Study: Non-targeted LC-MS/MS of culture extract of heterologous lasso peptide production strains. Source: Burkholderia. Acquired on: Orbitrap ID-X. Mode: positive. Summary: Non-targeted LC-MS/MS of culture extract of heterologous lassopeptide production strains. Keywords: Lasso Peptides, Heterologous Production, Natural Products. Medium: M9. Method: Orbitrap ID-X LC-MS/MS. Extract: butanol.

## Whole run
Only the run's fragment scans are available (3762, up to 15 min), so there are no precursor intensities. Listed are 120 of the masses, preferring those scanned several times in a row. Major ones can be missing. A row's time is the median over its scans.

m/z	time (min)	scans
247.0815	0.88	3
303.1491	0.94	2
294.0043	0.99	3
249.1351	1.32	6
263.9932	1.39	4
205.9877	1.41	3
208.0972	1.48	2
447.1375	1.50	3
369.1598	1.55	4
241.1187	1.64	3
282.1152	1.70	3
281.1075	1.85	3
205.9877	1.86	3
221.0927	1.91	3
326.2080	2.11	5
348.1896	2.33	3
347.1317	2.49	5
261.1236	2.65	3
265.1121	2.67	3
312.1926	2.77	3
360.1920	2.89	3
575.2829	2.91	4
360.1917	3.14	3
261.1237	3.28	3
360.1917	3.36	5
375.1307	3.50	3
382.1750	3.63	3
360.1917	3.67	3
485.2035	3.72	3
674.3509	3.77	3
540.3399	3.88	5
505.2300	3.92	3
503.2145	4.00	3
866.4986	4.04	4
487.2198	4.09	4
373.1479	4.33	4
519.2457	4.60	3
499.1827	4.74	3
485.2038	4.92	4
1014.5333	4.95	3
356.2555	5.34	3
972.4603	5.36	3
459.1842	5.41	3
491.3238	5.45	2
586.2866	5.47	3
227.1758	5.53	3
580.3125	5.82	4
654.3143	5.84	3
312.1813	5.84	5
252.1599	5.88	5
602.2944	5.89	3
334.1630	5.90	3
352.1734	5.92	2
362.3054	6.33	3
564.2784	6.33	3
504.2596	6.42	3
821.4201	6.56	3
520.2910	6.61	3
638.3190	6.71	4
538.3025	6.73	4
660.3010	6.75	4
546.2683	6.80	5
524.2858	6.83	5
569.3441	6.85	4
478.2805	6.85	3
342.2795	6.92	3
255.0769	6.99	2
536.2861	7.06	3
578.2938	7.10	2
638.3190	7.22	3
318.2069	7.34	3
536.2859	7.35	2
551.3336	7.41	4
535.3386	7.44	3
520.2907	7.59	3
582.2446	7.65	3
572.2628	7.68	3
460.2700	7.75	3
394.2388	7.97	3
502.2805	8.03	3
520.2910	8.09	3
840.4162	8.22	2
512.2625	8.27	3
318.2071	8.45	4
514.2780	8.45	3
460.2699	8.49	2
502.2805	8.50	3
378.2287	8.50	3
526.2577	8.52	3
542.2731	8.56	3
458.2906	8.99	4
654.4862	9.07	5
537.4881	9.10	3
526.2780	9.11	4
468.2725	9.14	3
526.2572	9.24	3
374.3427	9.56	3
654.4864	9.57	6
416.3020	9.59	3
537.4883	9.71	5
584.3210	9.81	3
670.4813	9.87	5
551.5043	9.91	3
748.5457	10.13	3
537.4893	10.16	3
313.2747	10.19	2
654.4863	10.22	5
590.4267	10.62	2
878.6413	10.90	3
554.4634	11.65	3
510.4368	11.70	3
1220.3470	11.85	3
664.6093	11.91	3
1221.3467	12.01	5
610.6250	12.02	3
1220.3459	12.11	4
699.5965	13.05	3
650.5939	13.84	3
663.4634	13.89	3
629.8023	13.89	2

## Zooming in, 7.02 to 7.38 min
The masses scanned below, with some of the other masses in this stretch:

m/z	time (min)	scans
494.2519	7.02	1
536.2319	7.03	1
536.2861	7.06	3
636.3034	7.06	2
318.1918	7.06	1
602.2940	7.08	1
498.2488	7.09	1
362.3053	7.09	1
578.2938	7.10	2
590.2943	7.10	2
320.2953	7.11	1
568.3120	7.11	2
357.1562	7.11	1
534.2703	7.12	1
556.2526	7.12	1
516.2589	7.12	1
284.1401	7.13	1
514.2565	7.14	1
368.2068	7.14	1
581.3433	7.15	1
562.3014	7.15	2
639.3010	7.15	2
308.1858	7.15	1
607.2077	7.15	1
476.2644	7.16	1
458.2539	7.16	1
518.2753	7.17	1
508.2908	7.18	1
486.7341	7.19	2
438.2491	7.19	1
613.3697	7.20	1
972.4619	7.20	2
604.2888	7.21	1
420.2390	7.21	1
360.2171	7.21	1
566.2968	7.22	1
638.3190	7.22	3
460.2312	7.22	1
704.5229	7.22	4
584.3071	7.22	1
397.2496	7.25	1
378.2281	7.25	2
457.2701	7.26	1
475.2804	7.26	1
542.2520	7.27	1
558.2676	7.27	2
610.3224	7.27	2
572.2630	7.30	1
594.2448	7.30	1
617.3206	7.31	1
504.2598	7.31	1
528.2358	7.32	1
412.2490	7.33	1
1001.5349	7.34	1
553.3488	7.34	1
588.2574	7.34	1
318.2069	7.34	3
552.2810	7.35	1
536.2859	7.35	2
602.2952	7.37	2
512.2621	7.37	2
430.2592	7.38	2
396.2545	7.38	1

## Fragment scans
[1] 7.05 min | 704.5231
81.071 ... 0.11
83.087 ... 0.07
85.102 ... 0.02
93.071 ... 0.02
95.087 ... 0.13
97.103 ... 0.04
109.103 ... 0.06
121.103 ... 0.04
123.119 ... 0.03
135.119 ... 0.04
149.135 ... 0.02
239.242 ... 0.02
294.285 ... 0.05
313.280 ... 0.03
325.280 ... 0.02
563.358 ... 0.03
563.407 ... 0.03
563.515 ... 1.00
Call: The ion is C38H75NO8P+. (p = 0.91).
Peak assignments:
563.515: C33H72O4P+ (loss of C5H3NO4)

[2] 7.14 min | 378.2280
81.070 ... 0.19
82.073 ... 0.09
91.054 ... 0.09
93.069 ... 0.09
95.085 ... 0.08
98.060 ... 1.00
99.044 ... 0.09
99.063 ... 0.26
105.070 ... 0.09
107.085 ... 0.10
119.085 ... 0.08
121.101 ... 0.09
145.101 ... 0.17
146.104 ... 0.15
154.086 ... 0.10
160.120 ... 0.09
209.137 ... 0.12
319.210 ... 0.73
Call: Tentative composition C21H32NO5+. (p = 0.84).
Peak assignments:
154.086: C8H12NO2+
145.101: C11H13+
121.101: C9H13+
119.085: C9H11+
107.085: C8H11+
105.070: C8H9+
99.044: C5H7O2+
95.085: C7H11+
93.069: C7H9+
91.054: C7H7+
81.070: C6H9+

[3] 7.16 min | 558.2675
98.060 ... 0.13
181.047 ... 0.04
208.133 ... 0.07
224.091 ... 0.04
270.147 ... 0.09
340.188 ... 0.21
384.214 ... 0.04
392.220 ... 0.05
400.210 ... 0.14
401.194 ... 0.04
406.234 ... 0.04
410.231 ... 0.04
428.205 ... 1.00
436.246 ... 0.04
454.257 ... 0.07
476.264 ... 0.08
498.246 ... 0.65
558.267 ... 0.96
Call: Tentatively Thailanstatin A, CC(=O)OC(C)C=CC(=O)NC1CC(C)C(CC=C(C)C=CC2OC(CC(=O)O)CC3(CO3)C2O)OC1C or a related isomer (C28H41NO9, [M+Na]+). (p = 0.51).
Candidates for C28H41NO9 [M+Na]+, with the chance of each:
0.23 Thailanstatin A, CC(=O)OC(C)C=CC(=O)NC1CC(C)C(CC=C(C)C=CC2OC(CC(=O)O)CC3(CO3)C2O)OC1C
0.05 CC(=O)OC(C)C=CC(=O)NC1CCC(CC=C(C)C=CC2OC(CC(=O)CO)CC3(CO3)C2O)OC1C
0.04 CC(=O)OC(C)C=CC(=O)NC1CC(C)C(CC=C(C)C=CC2CC3(CO3)CC(O)(CC(=O)O)O2)OC1C
0.68 other
Peak assignments:
558.267: C28H41NNaO9+ (precursor)
498.246: C26H37NNaO7+ (loss of C2H4O2)
476.264: C26H38NO7+ (loss of C2H3NaO2)
454.257: C25H37NNaO5+ (loss of C3H4O4)
428.205: C22H31NNaO6+ (loss of C6H10O3)
410.231: C23H33NNaO4+ (loss of C5H8O5)
401.194: C21H30NaO6+ (loss of C7H11NO3)
400.210: C21H31NNaO5+ (loss of C7H10O4)
392.220: C23H31NNaO3+ (loss of C5H10O6)
340.188: C19H27NNaO3+
270.147: C15H21NNaO2+
224.091: C11H14NO4+
208.133: C12H18NO2+
181.047: C7H10NaO4+
98.060: C5H8NO+

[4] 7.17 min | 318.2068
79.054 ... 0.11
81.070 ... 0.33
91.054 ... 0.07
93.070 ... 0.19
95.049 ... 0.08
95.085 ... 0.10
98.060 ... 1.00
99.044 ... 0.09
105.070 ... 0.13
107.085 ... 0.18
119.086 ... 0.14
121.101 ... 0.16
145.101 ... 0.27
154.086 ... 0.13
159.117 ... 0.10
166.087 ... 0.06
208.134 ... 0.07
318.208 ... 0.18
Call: The ion is C19H28NO3+. Possibly formed in the source. (p = 0.99).
Peak assignments:
318.208: C19H28NO3+ (precursor)
208.134: C12H18NO2+ (loss of C7H10O)
166.087: C9H12NO2+ (loss of C10H16O)
159.117: C12H15+ (loss of C7H13NO3)
154.086: C8H12NO2+ (loss of C11H16O)
145.101: C11H13+ (loss of C8H15NO3)
121.101: C9H13+ (loss of C10H15NO3)
119.086: C9H11+ (loss of C10H17NO3)
107.085: C8H11+
105.070: C8H9+
99.044: C5H7O2+
98.060: C5H8NO+
95.085: C7H11+
95.049: C6H7O+
93.070: C7H9+
91.054: C7H7+
81.070: C6H9+
79.054: C6H7+

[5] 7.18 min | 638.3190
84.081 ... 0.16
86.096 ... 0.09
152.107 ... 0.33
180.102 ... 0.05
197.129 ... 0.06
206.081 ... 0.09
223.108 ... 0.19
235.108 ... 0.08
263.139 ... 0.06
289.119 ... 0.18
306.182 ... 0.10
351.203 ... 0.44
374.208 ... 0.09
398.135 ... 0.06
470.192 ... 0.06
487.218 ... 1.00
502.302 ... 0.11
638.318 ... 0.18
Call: C33H44N5O8+; most likely C33H43N5O8 as [M+H]+. No structure assigned. (p = 0.84).
Peak assignments:
638.318: C33H44N5O8+ (precursor)
502.302: C26H40N5O5+ (loss of C7H4O3)
487.218: C24H31N4O7+ (loss of C9H13NO)
470.192: C24H28N3O7+ (loss of C9H16N2O)
398.135: C20H20N3O6+
374.208: C20H28N3O4+
351.203: C17H27N4O4+
306.182: C16H24N3O3+
289.119: C15H17N2O4+
263.139: C14H19N2O3+
235.108: C12H15N2O3+
223.108: C11H15N2O3+
206.081: C11H12NO3+
197.129: C10H17N2O2+
180.102: C10H14NO2+
152.107: C9H14NO+
86.096: C5H12N+
84.081: C5H10N+

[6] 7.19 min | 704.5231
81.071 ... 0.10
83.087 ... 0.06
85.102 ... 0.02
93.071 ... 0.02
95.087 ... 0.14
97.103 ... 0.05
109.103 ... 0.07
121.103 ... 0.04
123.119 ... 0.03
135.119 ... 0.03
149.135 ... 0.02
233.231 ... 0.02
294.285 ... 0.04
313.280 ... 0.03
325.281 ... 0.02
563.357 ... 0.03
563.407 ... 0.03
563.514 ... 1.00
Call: The ion is C38H75NO8P+. (p = 0.91).
Peak assignments:
563.514: C33H72O4P+ (loss of C5H3NO4)

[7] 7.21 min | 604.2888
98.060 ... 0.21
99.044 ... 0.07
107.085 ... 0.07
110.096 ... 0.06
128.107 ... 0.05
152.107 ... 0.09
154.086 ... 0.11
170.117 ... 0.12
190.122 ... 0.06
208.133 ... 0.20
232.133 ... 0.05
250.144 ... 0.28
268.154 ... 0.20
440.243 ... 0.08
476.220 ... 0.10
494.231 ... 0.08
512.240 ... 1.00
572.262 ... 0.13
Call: Precursor loses CH4O to 572.262. Fragments with one fitting formula: 170.117 C9H16NO2+, 154.086 C8H12NO2+, 152.107 C9H14NO+, 128.107 C7H14NO+, 110.096 C7H12N+, 107.085 C8H11+, 99.044 C5H7O2+, 98.060 C5H8NO+. Formula candidates: C28H47NO11P+ 0.32. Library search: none.

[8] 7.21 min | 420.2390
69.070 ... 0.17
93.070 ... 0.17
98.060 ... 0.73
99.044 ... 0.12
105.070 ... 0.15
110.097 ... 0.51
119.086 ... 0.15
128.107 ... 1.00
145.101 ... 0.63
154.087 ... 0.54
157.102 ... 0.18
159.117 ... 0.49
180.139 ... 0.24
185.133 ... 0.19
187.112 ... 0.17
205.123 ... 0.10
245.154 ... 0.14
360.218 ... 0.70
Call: The ion is C23H34NO6+. (p = 0.98).
Peak assignments:
360.218: C21H30NO4+ (loss of C2H4O2)
245.154: C16H21O2+ (loss of C7H13NO4)
205.123: C13H17O2+
187.112: C13H15O+
185.133: C14H17+
180.139: C11H18NO+
159.117: C12H15+
157.102: C12H13+
154.087: C8H12NO2+
145.101: C11H13+
128.107: C7H14NO+
119.086: C9H11+
110.097: C7H12N+
105.070: C8H9+
99.044: C5H7O2+
98.060: C5H8NO+
93.070: C7H9+
69.070: C5H9+

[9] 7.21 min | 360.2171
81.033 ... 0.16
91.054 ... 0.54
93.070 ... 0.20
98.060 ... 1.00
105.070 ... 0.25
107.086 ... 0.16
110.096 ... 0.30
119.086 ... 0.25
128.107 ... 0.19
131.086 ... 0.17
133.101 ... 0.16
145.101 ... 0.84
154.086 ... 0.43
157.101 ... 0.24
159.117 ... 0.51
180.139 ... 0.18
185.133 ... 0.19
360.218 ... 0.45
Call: Tentative composition C21H30NO4+. Another ion of the same compound would help confirm this. (p = 0.78).
Peak assignments:
360.218: C21H30NO4+ (precursor)
185.133: C14H17+ (loss of C7H13NO4)
180.139: C11H18NO+ (loss of C10H12O3)
159.117: C12H15+
157.101: C12H13+
154.086: C8H12NO2+
145.101: C11H13+
133.101: C10H13+
131.086: C10H11+
128.107: C7H14NO+
119.086: C9H11+
110.096: C7H12N+
107.086: C8H11+
105.070: C8H9+
98.060: C5H8NO+
93.070: C7H9+
91.054: C7H7+
81.033: C5H5O+

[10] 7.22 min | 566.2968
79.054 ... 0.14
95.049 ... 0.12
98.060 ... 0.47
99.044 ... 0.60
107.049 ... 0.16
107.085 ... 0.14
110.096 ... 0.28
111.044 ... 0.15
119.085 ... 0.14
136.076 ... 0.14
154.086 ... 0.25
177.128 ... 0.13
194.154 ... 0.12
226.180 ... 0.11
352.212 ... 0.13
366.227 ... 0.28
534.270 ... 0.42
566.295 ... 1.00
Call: C29H44NO10+; most likely C29H43NO10 as [M+H]+. No structure assigned. (p = 0.94).
Peak assignments:
566.295: C29H44NO10+ (precursor)
534.270: C28H40NO9+ (loss of CH4O)
366.227: C20H32NO5+
352.212: C19H30NO5+
226.180: C13H24NO2+
194.154: C12H20NO+
177.128: C12H17O+
154.086: C8H12NO2+
136.076: C8H10NO+
119.085: C9H11+
111.044: C6H7O2+
110.096: C7H12N+
107.085: C8H11+
107.049: C7H7O+
99.044: C5H7O2+
98.060: C5H8NO+
95.049: C6H7O+
79.054: C6H7+

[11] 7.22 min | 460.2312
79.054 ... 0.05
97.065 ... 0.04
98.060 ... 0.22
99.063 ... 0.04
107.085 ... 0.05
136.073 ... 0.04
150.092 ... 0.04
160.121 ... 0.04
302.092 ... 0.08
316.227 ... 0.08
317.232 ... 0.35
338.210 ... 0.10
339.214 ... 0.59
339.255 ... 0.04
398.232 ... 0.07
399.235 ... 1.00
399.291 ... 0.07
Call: C23H35NNaO7+; most likely C23H35NO7 as [M+Na]+. No structure assigned. Another ion of the same compound would help confirm this. (p = 0.75).
Peak assignments:
339.214: C17H32NaO5+ (loss of C6H3NO2)
338.210: C20H29NNaO2+ (loss of C3H6O5)
317.232: C17H33O5+ (loss of C6H2NNaO2)
316.227: C20H30NO2+ (loss of C3H5NaO5)
150.092: C9H12NO+
136.073: C6H11NNaO+
107.085: C8H11+
98.060: C5H8NO+
97.065: C6H9O+
79.054: C6H7+

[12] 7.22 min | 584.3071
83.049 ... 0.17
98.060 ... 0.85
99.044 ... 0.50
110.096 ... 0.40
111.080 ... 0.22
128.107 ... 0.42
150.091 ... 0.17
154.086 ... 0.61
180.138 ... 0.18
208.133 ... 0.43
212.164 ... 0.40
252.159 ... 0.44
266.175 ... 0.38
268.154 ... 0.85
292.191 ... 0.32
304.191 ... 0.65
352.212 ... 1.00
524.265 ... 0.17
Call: C29H46NO11+; most likely C29H45NO11 as [M+H]+. No structure assigned. (p = 0.93).
Peak assignments:
352.212: C19H30NO5+
304.191: C18H26NO3+
292.191: C17H26NO3+
268.154: C14H22NO4+
266.175: C15H24NO3+
252.159: C14H22NO3+
212.164: C12H22NO2+
208.133: C12H18NO2+
180.138: C11H18NO+
154.086: C8H12NO2+
150.091: C9H12NO+
128.107: C7H14NO+
111.080: C7H11O+
110.096: C7H12N+
99.044: C5H7O2+
98.060: C5H8NO+
83.049: C5H7O+

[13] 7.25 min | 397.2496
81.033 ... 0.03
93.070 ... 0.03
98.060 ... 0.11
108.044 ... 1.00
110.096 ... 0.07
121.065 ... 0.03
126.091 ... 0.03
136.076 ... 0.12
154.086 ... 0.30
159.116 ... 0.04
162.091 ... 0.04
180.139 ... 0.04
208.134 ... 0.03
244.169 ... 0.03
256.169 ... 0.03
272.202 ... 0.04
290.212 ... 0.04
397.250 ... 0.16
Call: The ion is C24H33N2O3+. (p = 0.93).
Peak assignments:
397.250: C24H33N2O3+ (precursor)
180.139: C11H18NO+
159.116: C12H15+
154.086: C8H12NO2+
136.076: C8H10NO+
110.096: C7H12N+
108.044: C6H6NO+
98.060: C5H8NO+

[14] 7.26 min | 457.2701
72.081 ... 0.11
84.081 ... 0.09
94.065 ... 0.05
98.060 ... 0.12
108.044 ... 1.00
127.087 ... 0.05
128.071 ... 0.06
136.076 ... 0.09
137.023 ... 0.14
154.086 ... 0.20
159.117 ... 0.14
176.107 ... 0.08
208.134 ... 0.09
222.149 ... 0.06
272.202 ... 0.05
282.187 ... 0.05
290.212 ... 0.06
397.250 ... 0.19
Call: Tentative composition C26H37N2O5+. (p = 0.72).
Peak assignments:
290.212: C18H28NO2+ (loss of C8H9NO3)
222.149: C13H20NO2+
208.134: C12H18NO2+
176.107: C11H14NO+
159.117: C12H15+
154.086: C8H12NO2+
137.023: C7H5O3+
136.076: C8H10NO+
128.071: C6H10NO2+
127.087: C6H11N2O+
108.044: C6H6NO+
98.060: C5H8NO+
94.065: C6H8N+
84.081: C5H10N+
72.081: C4H10N+

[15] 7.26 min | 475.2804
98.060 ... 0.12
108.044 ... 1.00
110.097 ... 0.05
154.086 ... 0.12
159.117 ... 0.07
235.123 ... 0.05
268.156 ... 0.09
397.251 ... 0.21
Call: Tentative composition C26H39N2O6+. (p = 0.54).
Peak assignments:
235.123: C16H15N2+
159.117: C12H15+
154.086: C8H12NO2+
110.097: C7H12N+
108.044: C6H6NO+
98.060: C5H8NO+

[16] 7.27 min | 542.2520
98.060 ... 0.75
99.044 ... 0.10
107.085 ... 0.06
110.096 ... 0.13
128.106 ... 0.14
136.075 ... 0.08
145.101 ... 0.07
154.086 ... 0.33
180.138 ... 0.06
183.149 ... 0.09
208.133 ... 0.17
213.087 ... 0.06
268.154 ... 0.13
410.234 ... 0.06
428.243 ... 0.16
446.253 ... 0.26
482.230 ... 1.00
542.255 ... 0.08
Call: C27H41ClNO8+; most likely C27H40ClNO8 as [M+H]+. No structure assigned. (p = 0.75).
Peak assignments:
542.255: C27H41ClNO8+ (precursor)
482.230: C25H37ClNO6+ (loss of C2H4O2)
446.253: C25H36NO6+ (loss of C2H5ClO2)
428.243: C25H34NO5+
410.234: C25H32NO4+
268.154: C14H22NO4+
208.133: C12H18NO2+
180.138: C11H18NO+
154.086: C8H12NO2+
145.101: C11H13+
136.075: C8H10NO+
128.106: C7H14NO+
110.096: C7H12N+
107.085: C8H11+
99.044: C5H7O2+
98.060: C5H8NO+

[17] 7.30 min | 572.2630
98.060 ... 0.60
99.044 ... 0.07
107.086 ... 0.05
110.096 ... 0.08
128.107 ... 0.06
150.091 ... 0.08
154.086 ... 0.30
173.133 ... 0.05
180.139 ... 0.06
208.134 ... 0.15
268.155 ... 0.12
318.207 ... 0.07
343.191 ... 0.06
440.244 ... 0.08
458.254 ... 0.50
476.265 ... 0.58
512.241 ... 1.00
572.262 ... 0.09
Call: C28H43ClNO9+; most likely C28H42ClNO9 as [M+H]+. No structure assigned. (p = 0.88).
Candidates for C28H42ClNO9 [M+H]+, with the chance of each:
0.56 Thailanstatin B, CC(=O)OC(C)C=CC(=O)NC1CC(C)C(CC=C(C)C=CC2OC(CC(=O)O)CC(O)(CCl)C2O)OC1C
0.44 other
Peak assignments:
572.262: C28H43ClNO9+ (precursor)
512.241: C26H39ClNO7+ (loss of C2H4O2)
476.265: C26H38NO7+ (loss of C2H5ClO2)
458.254: C26H36NO6+
440.244: C26H34NO5+
343.191: C21H27O4+
318.207: C19H28NO3+
268.155: C14H22NO4+
208.134: C12H18NO2+
180.139: C11H18NO+
173.133: C13H17+
154.086: C8H12NO2+
150.091: C9H12NO+
128.107: C7H14NO+
110.096: C7H12N+
107.086: C8H11+
99.044: C5H7O2+
98.060: C5H8NO+

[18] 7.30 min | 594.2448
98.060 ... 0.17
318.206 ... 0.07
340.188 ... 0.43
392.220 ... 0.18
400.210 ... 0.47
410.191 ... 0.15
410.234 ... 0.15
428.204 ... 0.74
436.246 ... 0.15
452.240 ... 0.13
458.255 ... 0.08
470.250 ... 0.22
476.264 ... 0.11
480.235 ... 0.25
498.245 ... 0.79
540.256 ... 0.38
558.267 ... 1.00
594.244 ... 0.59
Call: Comes out with scan 17, and together they fit one molecule, C28H42ClNO9, as [M+H]+ there and [M+Na]+ here. Tentatively Thailanstatin B, CC(=O)OC(C)C=CC(=O)NC1CC(C)C(CC=C(C)C=CC2OC(CC(=O)O)CC(O)(CCl)C2O)OC1C or a related isomer (C28H42ClNO9, [M+Na]+). (p = 0.52).
Candidates for C28H42ClNO9 [M+Na]+, with the chance of each:
0.41 Thailanstatin B, CC(=O)OC(C)C=CC(=O)NC1CC(C)C(CC=C(C)C=CC2OC(CC(=O)O)CC(O)(CCl)C2O)OC1C
0.59 other
Peak assignments:
594.244: C28H42ClNNaO9+ (precursor)
558.267: C28H41NNaO9+ (loss of HCl)
470.250: C25H37NNaO6+ (loss of C3H5ClO3)
458.255: C26H36NO6+
410.234: C25H32NO4+
410.191: C16H34ClNNaO7+ (loss of C12H8O2)
318.206: C19H28NO3+
98.060: C5H8NO+

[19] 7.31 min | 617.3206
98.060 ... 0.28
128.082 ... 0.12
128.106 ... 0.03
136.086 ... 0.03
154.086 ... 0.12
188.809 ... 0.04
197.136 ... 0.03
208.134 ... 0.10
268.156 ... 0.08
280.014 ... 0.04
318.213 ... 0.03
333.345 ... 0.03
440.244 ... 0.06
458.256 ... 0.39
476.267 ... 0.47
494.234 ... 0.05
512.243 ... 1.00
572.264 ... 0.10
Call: Fragments with one fitting formula: 154.086 C8H12NO2+, 128.082 C5H10N3O+, 98.060 C5H8NO+. No confident formula. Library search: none.

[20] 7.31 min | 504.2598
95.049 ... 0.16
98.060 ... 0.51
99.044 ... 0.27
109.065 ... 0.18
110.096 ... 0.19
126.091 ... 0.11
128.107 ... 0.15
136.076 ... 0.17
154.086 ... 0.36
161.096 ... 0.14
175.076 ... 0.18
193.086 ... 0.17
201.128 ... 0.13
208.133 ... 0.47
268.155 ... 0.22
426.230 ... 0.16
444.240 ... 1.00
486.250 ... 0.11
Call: The ion is C27H38NO8+. (p = 1.00).
Peak assignments:
486.250: C27H36NO7+ (loss of H2O)
444.240: C25H34NO6+ (loss of C2H4O2)
268.155: C14H22NO4+
208.133: C12H18NO2+
201.128: C14H17O+
193.086: C11H13O3+
175.076: C11H11O2+
161.096: C11H13O+
154.086: C8H12NO2+
136.076: C8H10NO+
128.107: C7H14NO+
126.091: C7H12NO+
110.096: C7H12N+
109.065: C7H9O+
99.044: C5H7O2+
98.060: C5H8NO+
95.049: C6H7O+

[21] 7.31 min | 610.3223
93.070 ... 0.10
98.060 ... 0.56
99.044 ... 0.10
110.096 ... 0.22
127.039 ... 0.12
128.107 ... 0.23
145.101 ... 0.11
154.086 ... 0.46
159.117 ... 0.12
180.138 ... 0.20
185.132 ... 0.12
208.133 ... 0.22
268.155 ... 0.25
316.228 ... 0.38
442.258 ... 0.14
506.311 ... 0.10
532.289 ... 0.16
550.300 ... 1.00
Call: C31H48NO11+; most likely C31H47NO11 as [M+H]+. No structure assigned. (p = 0.77).
Peak assignments:
550.300: C29H44NO9+ (loss of C2H4O2)
532.289: C29H42NO8+ (loss of C2H6O3)
506.311: C28H44NO7+ (loss of C3H4O4)
442.258: C26H36NO5+ (loss of C5H12O6)
316.228: C20H30NO2+
268.155: C14H22NO4+
208.133: C12H18NO2+
185.132: C14H17+
180.138: C11H18NO+
159.117: C12H15+
154.086: C8H12NO2+
145.101: C11H13+
128.107: C7H14NO+
127.039: C6H7O3+
110.096: C7H12N+
99.044: C5H7O2+
98.060: C5H8NO+
93.070: C7H9+

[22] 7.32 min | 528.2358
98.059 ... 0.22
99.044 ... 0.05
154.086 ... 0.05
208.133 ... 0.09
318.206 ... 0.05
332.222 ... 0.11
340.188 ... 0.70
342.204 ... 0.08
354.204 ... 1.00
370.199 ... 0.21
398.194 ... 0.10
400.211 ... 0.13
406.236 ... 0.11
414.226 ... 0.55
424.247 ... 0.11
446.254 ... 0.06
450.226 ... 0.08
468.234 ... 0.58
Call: Tentative composition C27H39KNO7+. Another ion of the same compound would help confirm this. (p = 0.68).
Peak assignments:
446.254: C25H36NO6+ (loss of C2H3KO)
398.194: C18H33KNO6+ (loss of C9H6O)
370.199: C17H33KNO5+ (loss of C10H6O2)
354.204: C17H33KNO4+ (loss of C10H6O3)
342.204: C16H33KNO4+ (loss of C11H6O3)
340.188: C16H31KNO4+ (loss of C11H8O3)
332.222: C20H30NO3+ (loss of C7H9KO4)
318.206: C19H28NO3+
208.133: C12H18NO2+
154.086: C8H12NO2+
99.044: C5H7O2+
98.059: C5H8NO+

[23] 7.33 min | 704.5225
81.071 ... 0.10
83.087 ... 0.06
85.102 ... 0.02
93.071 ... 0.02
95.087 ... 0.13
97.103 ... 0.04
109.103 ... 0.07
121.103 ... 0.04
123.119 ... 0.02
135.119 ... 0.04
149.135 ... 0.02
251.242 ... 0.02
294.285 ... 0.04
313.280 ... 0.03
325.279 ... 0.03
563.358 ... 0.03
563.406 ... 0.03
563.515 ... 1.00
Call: The ion is C38H75NO8P+. (p = 0.91).
Peak assignments:
563.515: C33H72O4P+ (loss of C5H3NO4)

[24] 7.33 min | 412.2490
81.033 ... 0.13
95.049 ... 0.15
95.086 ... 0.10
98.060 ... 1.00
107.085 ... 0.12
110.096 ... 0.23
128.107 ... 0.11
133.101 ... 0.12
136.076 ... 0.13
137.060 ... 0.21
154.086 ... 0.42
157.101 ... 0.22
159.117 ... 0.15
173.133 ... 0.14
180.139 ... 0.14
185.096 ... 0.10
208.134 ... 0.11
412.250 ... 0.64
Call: The ion is C25H34NO4+. Possibly formed in the source. (p = 0.98).
Peak assignments:
412.250: C25H34NO4+ (precursor)
208.134: C12H18NO2+
185.096: C13H13O+
180.139: C11H18NO+
173.133: C13H17+
159.117: C12H15+
157.101: C12H13+
154.086: C8H12NO2+
137.060: C8H9O2+
136.076: C8H10NO+
133.101: C10H13+
128.107: C7H14NO+
110.096: C7H12N+
107.085: C8H11+
98.060: C5H8NO+
95.086: C7H11+
95.049: C6H7O+
81.033: C5H5O+

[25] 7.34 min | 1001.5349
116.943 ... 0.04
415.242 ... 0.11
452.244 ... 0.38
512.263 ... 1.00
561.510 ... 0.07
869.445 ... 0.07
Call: C54H78N2NaO14+; most likely C27H39NO7 as [2M+Na]+. No structure assigned. Another ion of the same compound would help confirm this. (p = 0.92).
Peak assignments:
452.244: C27H34NO5+

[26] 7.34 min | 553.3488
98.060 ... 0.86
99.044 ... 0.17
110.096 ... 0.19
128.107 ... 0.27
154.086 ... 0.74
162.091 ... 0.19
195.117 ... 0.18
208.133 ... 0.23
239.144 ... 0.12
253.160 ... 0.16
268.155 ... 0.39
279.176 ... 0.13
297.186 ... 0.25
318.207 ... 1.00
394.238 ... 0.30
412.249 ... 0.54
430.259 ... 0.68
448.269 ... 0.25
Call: C29H49N2O8+; most likely C29H45NO8 as [M+NH4]+. No structure assigned. (p = 0.98).
Peak assignments:
448.269: C25H38NO6+ (loss of C4H11NO2)
318.207: C19H28NO3+
297.186: C20H25O2+
268.155: C14H22NO4+
253.160: C18H21O+
239.144: C17H19O+
208.133: C12H18NO2+
195.117: C15H15+
162.091: C10H12NO+
154.086: C8H12NO2+
128.107: C7H14NO+
110.096: C7H12N+
99.044: C5H7O2+
98.060: C5H8NO+

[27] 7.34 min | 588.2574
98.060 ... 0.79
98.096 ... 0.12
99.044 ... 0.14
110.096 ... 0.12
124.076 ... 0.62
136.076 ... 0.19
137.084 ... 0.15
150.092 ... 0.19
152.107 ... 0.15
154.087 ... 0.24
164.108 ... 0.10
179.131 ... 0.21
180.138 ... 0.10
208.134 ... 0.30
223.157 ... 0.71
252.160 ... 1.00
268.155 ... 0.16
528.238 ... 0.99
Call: Fragments with one fitting formula: 164.108 C10H14NO+, 154.087 C8H12NO2+, 152.107 C9H14NO+, 150.092 C9H12NO+, 136.076 C8H10NO+, 124.076 C7H10NO+, 110.096 C7H12N+, 98.096 C6H12N+, 98.060 C5H8NO+. Formula candidates: C32H39NNaO8+ 0.25. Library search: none.

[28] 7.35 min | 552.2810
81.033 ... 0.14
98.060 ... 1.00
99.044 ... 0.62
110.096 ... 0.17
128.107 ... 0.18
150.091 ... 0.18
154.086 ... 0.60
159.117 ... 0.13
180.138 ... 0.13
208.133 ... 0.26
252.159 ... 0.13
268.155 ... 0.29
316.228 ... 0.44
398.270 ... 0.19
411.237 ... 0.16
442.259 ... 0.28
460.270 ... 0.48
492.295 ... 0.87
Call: C28H42NO10+; most likely C28H41NO10 as [M+H]+. No structure assigned. (p = 0.71).
Peak assignments:
460.270: C26H38NO6+ (loss of C2H4O4)
442.259: C26H36NO5+ (loss of C2H6O5)
411.237: C22H35O7+ (loss of C6H7NO3)
398.270: C25H36NO3+ (loss of C3H6O7)
316.228: C20H30NO2+
268.155: C14H22NO4+
252.159: C14H22NO3+
208.133: C12H18NO2+
180.138: C11H18NO+
159.117: C12H15+
154.086: C8H12NO2+
150.091: C9H12NO+
128.107: C7H14NO+
110.096: C7H12N+
99.044: C5H7O2+
98.060: C5H8NO+
81.033: C5H5O+

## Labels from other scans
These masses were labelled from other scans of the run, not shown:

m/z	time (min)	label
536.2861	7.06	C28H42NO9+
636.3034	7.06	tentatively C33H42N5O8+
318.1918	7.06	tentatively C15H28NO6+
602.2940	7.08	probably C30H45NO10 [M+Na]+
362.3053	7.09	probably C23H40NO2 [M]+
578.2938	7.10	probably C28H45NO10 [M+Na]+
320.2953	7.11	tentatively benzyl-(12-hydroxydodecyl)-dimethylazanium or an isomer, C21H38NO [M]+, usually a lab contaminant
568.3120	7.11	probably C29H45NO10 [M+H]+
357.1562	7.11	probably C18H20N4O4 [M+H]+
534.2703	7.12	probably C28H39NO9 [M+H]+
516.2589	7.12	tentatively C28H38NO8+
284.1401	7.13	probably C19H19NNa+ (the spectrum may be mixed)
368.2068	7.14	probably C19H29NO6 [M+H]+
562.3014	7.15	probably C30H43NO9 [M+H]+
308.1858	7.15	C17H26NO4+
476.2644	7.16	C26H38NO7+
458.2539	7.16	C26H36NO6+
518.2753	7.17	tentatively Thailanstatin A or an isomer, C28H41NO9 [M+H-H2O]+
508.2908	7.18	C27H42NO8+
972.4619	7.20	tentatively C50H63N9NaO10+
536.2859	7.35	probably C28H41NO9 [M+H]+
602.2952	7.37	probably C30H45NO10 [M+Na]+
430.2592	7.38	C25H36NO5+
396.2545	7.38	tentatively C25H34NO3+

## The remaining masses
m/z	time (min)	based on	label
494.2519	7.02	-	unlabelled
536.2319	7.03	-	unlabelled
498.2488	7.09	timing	probably [M+H-2H2O]+ of the molecule that gives 534.2703 (C28H39NO9)
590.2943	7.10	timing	probably [M+Na]+ of the molecule that gives 568.3120 (C29H45NO10)
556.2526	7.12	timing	probably [M+Na]+ of the molecule that gives 534.2703 (C28H39NO9)
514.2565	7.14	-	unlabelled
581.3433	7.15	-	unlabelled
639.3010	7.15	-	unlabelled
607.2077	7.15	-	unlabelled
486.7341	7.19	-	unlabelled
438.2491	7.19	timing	probably [M+H]+ of the molecule that gives 460.2312 (C23H35NO7)
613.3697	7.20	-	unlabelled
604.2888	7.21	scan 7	unlabelled
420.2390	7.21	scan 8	C23H34NO6+
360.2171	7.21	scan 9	tentatively C21H30NO4+
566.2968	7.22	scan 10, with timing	probably [M+H-H2O]+ of the molecule that gives 584.3071 (C29H45NO11)
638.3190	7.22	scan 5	probably C33H43N5O8 [M+H]+
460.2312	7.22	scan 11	probably C23H35NO7 [M+Na]+
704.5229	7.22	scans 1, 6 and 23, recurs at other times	C38H75NO8P+ (perhaps background, or a peak's tail)
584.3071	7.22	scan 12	probably C29H45NO11 [M+H]+
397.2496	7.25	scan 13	C24H33N2O3+
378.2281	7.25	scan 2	tentatively C21H32NO5+
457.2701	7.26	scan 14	tentatively C26H37N2O5+
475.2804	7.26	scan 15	tentatively C26H39N2O6+
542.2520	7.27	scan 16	probably C27H40ClNO8 [M+H]+
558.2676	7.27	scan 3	tentatively Thailanstatin A or an isomer, C28H41NO9 [M+Na]+
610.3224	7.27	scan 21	probably C31H47NO11 [M+H]+
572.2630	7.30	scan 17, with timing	probably [M+H]+ of the molecule that gives 594.2448 (tentatively Thailanstatin B or an isomer)
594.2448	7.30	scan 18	tentatively Thailanstatin B or an isomer, C28H42ClNO9 [M+Na]+
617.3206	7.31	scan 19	unlabelled
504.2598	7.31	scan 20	C27H38NO8+
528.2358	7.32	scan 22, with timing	probably [M+K]+ of the molecule that gives 1001.5349 (C27H39NO7)
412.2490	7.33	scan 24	C25H34NO4+
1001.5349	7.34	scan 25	probably C27H39NO7 [2M+Na]+
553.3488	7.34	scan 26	probably C29H45NO8 [M+NH4]+
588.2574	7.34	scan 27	unlabelled
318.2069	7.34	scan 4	C19H28NO3+
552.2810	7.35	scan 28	probably C28H41NO10 [M+H]+
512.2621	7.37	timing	probably [M+Na]+ of the molecule that gives 1001.5349 (C27H39NO7)

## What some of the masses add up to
- At 7.11 min, 2 masses probably come from one molecule, C29H45NO10: 568.3120 [M+H]+ and 590.2943 [M+Na]+.
- At 7.12 min, 3 masses probably come from one molecule, C28H39NO9: 534.2703 [M+H]+, 556.2526 [M+Na]+ and 498.2488 [M+H-2H2O]+.
- At 7.22 min, 2 masses probably come from one molecule, C23H35NO7: 460.2312 [M+Na]+ and 438.2491 [M+H]+.
- At 7.22 min, 2 masses probably come from one molecule, C29H45NO11: 584.3071 [M+H]+ and 566.2968 [M+H-H2O]+.
- At 7.30 min, 2 masses probably come from one molecule, tentatively Thailanstatin B or an isomer (C28H42ClNO9): 594.2448 [M+Na]+ and 572.2630 [M+H]+.
- At 7.34 min, 3 masses probably come from one molecule, C27H39NO7: 1001.5349 [2M+Na]+, 512.2621 [M+Na]+ and 528.2358 [M+K]+.